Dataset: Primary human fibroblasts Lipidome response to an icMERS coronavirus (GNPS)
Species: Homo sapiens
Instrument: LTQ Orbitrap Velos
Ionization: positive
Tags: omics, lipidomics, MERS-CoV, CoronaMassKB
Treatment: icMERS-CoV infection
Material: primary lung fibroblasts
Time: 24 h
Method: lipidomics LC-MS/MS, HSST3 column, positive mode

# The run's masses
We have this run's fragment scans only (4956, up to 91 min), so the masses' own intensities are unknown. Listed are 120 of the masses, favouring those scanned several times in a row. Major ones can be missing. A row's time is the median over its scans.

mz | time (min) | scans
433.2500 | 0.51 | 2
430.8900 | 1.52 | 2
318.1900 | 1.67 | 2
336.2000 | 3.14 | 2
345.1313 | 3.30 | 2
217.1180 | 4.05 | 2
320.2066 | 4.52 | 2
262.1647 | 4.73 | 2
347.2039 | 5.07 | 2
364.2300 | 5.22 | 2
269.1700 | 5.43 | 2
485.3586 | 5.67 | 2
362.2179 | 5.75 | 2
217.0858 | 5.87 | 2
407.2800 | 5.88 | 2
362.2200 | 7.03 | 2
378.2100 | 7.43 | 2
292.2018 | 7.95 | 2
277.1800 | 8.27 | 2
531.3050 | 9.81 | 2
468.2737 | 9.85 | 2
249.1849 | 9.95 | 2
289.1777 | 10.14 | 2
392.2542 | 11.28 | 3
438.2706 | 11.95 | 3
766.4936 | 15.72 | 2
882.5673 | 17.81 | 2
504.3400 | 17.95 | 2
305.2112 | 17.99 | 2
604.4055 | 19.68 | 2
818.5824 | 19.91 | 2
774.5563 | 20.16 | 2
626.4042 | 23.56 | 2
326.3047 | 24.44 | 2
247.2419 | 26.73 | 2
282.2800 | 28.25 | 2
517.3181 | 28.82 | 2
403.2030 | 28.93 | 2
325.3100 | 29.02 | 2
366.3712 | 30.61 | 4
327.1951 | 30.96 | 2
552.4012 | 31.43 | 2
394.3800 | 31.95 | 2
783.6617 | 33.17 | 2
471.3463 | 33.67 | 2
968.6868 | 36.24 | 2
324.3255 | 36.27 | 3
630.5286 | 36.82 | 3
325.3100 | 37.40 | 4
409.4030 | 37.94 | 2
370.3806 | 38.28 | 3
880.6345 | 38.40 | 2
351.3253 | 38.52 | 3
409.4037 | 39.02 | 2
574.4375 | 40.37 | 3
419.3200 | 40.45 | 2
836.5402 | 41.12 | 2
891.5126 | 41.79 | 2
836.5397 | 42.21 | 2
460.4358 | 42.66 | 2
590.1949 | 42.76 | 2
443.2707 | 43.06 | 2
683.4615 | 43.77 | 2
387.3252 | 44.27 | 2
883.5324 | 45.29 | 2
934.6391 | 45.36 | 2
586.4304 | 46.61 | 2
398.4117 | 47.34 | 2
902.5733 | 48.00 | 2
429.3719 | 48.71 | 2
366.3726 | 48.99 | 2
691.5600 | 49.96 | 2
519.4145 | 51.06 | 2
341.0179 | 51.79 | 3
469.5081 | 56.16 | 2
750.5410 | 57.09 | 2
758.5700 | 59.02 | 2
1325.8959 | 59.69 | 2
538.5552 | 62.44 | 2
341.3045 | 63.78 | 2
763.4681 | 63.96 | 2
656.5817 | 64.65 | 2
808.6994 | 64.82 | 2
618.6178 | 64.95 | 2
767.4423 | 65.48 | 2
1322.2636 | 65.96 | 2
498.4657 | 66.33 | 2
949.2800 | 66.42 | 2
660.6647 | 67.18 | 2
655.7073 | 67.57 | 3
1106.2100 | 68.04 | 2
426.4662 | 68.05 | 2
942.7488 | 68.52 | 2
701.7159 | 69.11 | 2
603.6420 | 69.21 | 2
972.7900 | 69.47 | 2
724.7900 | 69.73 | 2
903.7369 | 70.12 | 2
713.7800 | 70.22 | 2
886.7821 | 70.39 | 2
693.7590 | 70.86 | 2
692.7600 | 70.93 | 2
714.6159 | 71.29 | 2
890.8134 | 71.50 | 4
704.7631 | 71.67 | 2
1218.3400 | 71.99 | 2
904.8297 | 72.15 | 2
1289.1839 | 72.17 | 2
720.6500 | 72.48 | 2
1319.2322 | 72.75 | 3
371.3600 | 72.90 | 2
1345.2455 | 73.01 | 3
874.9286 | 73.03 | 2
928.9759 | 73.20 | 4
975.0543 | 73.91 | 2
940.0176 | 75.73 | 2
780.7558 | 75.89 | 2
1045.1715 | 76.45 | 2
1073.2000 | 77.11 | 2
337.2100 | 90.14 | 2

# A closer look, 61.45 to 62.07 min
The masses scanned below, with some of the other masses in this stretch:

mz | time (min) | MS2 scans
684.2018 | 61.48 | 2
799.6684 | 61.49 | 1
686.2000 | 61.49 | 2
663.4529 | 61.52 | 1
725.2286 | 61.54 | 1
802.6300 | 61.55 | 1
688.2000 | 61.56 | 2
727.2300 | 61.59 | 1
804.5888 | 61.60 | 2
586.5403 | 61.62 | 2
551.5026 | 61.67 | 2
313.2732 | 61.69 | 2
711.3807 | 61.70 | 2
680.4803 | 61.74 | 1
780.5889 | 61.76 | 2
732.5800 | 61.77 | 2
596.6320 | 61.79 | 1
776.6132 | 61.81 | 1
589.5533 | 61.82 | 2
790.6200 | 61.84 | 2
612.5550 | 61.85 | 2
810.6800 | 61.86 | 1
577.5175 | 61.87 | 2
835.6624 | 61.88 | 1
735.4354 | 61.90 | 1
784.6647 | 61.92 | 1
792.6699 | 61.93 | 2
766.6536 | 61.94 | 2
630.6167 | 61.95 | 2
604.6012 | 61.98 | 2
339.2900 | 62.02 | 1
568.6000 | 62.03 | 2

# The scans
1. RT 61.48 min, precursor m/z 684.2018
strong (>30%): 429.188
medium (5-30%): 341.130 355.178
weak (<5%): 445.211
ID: Reads as siloxane background ion. A better scan would help confirm this. Estimated probability 0.93.

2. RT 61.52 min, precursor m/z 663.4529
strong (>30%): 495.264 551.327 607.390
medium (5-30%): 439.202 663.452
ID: [M+H]+ of C42H63O4P; probably Tris(2,4-di-tert-butylphenyl)phosphate, CC(C)(C)c1ccc(OP(=O)(Oc2ccc(C(C)(C)C)cc2C(C)(C)C)Oc2ccc(C(C)(C)C)cc2C(C)(C)C)c(C(C)(C)C)c1 or a near isomer. Estimated probability 0.75. Class: Organic phosphoric acids and derivatives.
Structure candidates for C42H63O4P [M+H]+, most likely first:
Tris(2,4-di-tert-butylphenyl)phosphate, CC(C)(C)c1ccc(OP(=O)(Oc2ccc(C(C)(C)C)cc2C(C)(C)C)Oc2ccc(C(C)(C)C)cc2C(C)(C)C)c(C(C)(C)C)c1, p=40%
tris(3,5-ditert-butylphenyl) phosphate, CC(C)(C)c1cc(OP(=O)(Oc2cc(C(C)(C)C)cc(C(C)(C)C)c2)Oc2cc(C(C)(C)C)cc(C(C)(C)C)c2)cc(C(C)(C)C)c1, p=4%
other, p=56%
Fragment ions:
663.452 precursor
607.390 C38H56O4P+ (C4H8 lost)
551.327 C34H48O4P+
495.264 C30H40O4P+
439.202 C26H32O4P+

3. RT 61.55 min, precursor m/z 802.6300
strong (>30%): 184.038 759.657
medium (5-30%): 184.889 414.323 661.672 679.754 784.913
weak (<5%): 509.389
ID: Tentatively the lipid PE 40:1 (C45H88NO8P, [M+H]+). Estimated probability 0.51.
Fragment ions:
414.323 C23H44NO5+
184.038 C11H6NO2+

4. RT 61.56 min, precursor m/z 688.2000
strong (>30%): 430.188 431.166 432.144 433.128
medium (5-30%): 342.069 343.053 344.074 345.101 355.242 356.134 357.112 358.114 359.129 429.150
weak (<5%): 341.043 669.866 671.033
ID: Tentative formulas, best first: C36H34NO13+ 0.10.

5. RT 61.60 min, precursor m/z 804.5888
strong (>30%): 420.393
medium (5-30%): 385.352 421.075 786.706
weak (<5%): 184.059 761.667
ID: Composition C47H83NO7P+; not identified further. Estimated probability 0.98. Class: Glycerophospholipids. A better scan would help confirm this.

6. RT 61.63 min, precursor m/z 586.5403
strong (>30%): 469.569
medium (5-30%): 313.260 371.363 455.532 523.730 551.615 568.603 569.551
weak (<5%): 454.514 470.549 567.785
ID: Ion formula probably C35H72NO5+. A better scan would help confirm this. Some main peaks are unassigned, so the spectrum may be mixed.

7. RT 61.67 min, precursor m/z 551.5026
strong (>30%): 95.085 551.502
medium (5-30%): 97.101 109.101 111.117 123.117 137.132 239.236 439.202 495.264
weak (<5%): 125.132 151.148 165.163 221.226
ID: Composition C35H67O4+; not identified further. Estimated probability 1.00. Class: Glycerolipids.
Fragment ions:
551.502 precursor
239.236 C16H31O+
221.226 C16H29+
165.163 C12H21+
151.148 C11H19+
137.132 C10H17+
125.132 C9H17+
123.117 C9H15+
111.117 C8H15+
109.101 C8H13+
97.101 C7H13+
95.085 C7H11+

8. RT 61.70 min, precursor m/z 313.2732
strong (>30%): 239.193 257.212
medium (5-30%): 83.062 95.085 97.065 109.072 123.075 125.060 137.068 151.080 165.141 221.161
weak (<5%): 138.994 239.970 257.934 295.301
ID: Ion formula probably C19H37O3+.

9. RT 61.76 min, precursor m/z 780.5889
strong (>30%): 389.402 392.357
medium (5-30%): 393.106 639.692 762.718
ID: Tentatively the lipid PE 40:3 (C45H84NO8P, [M+H-H2O]+). Estimated probability 0.51.

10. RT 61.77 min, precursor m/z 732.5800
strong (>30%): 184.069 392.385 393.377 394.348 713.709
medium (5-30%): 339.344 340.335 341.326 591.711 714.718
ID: Ion formula probably C41H81NO7P+. The selected precursor is its M+2 isotope peak.

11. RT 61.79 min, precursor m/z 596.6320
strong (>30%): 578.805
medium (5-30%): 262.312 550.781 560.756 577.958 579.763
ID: Composition C39H82NO2+; not identified further. A better scan would help confirm this.

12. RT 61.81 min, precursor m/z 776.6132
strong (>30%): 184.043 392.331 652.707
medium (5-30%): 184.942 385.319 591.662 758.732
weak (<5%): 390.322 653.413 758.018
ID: Ion formula probably C43H87NO8P+. A better scan would help confirm this. Estimated probability 0.79.
Fragment ions:
392.331 C28H42N+
390.322 C21H44NO5+

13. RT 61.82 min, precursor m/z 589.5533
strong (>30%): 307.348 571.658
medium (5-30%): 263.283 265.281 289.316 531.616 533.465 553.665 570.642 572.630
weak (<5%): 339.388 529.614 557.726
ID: Composition C39H73O3+; not identified further. A better scan would help confirm this. Some main peaks are unassigned, so the spectrum may be mixed.

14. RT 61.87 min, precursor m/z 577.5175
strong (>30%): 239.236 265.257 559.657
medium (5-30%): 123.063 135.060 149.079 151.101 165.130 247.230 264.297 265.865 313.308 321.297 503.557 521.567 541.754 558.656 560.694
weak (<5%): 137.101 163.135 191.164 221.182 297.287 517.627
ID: Ion formula probably C37H69O4+.

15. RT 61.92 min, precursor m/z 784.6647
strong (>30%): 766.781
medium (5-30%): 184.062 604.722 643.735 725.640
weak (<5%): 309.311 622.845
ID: Ion formula probably C46H90NO8+. This ion alone may not settle the call. Some main peaks are unassigned, so the spectrum may be mixed.

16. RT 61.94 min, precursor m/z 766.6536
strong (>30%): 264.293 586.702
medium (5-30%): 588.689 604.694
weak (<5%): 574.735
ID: Composition C46H88NO7+; not identified further. A better scan would help confirm this. Some main peaks are unassigned, so the spectrum may be mixed.

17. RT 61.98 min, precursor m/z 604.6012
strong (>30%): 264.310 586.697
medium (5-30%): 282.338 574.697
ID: Composition C40H78NO2+; not identified further. A better scan would help confirm this. Some main peaks are unassigned, so the spectrum may be mixed.

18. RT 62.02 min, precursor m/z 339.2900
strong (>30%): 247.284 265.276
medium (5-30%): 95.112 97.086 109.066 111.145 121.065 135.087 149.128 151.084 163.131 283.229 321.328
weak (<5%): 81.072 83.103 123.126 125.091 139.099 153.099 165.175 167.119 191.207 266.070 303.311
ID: Ion formula probably C21H39O3+. A better scan would help confirm this.

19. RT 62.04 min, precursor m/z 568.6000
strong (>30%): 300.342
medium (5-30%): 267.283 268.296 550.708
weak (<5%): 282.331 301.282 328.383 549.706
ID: Ion formula probably C37H78NO2+. A better scan would help confirm this.

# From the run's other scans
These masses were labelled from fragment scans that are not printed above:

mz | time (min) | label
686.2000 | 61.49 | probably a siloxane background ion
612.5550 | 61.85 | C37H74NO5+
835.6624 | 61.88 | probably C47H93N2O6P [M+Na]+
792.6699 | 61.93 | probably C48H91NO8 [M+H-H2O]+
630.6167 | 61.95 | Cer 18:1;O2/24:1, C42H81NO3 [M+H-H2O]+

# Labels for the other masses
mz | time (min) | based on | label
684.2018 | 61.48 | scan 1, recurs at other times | probably a siloxane background ion (perhaps background, or a peak's tail)
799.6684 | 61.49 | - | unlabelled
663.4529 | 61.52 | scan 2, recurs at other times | likely Tris(2,4-di-tert-butylphenyl)phosphate or an isomer, C42H63O4P [M+H]+, usually a lab contaminant (perhaps background, or a peak's tail)
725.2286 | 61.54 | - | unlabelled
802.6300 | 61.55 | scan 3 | tentatively PE 40:1, C45H88NO8P [M+H]+
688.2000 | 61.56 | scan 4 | unlabelled
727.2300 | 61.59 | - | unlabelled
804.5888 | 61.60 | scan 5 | probably C47H83NO7P+
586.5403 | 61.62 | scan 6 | tentatively C35H72NO5+ (the spectrum may be mixed)
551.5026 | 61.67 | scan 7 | C35H67O4+
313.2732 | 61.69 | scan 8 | tentatively C19H37O3+
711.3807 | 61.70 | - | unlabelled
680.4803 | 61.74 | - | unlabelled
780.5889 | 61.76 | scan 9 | tentatively PE 40:3, C45H84NO8P [M+H-H2O]+
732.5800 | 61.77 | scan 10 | perhaps an isotope peak of C41H81NO7P+
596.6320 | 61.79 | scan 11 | probably C39H82NO2+
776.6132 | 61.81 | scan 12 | tentatively C43H87NO8P+
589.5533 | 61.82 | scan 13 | probably C39H73O3+ (the spectrum may be mixed)
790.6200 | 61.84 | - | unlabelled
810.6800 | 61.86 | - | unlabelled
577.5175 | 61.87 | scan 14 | tentatively C37H69O4+
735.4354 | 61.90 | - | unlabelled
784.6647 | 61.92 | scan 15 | tentatively C46H90NO8+ (the spectrum may be mixed)
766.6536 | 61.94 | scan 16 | probably C46H88NO7+ (the spectrum may be mixed)
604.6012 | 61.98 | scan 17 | probably C40H78NO2+ (the spectrum may be mixed)
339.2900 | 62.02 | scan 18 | tentatively C21H39O3+
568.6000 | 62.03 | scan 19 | tentatively C37H78NO2+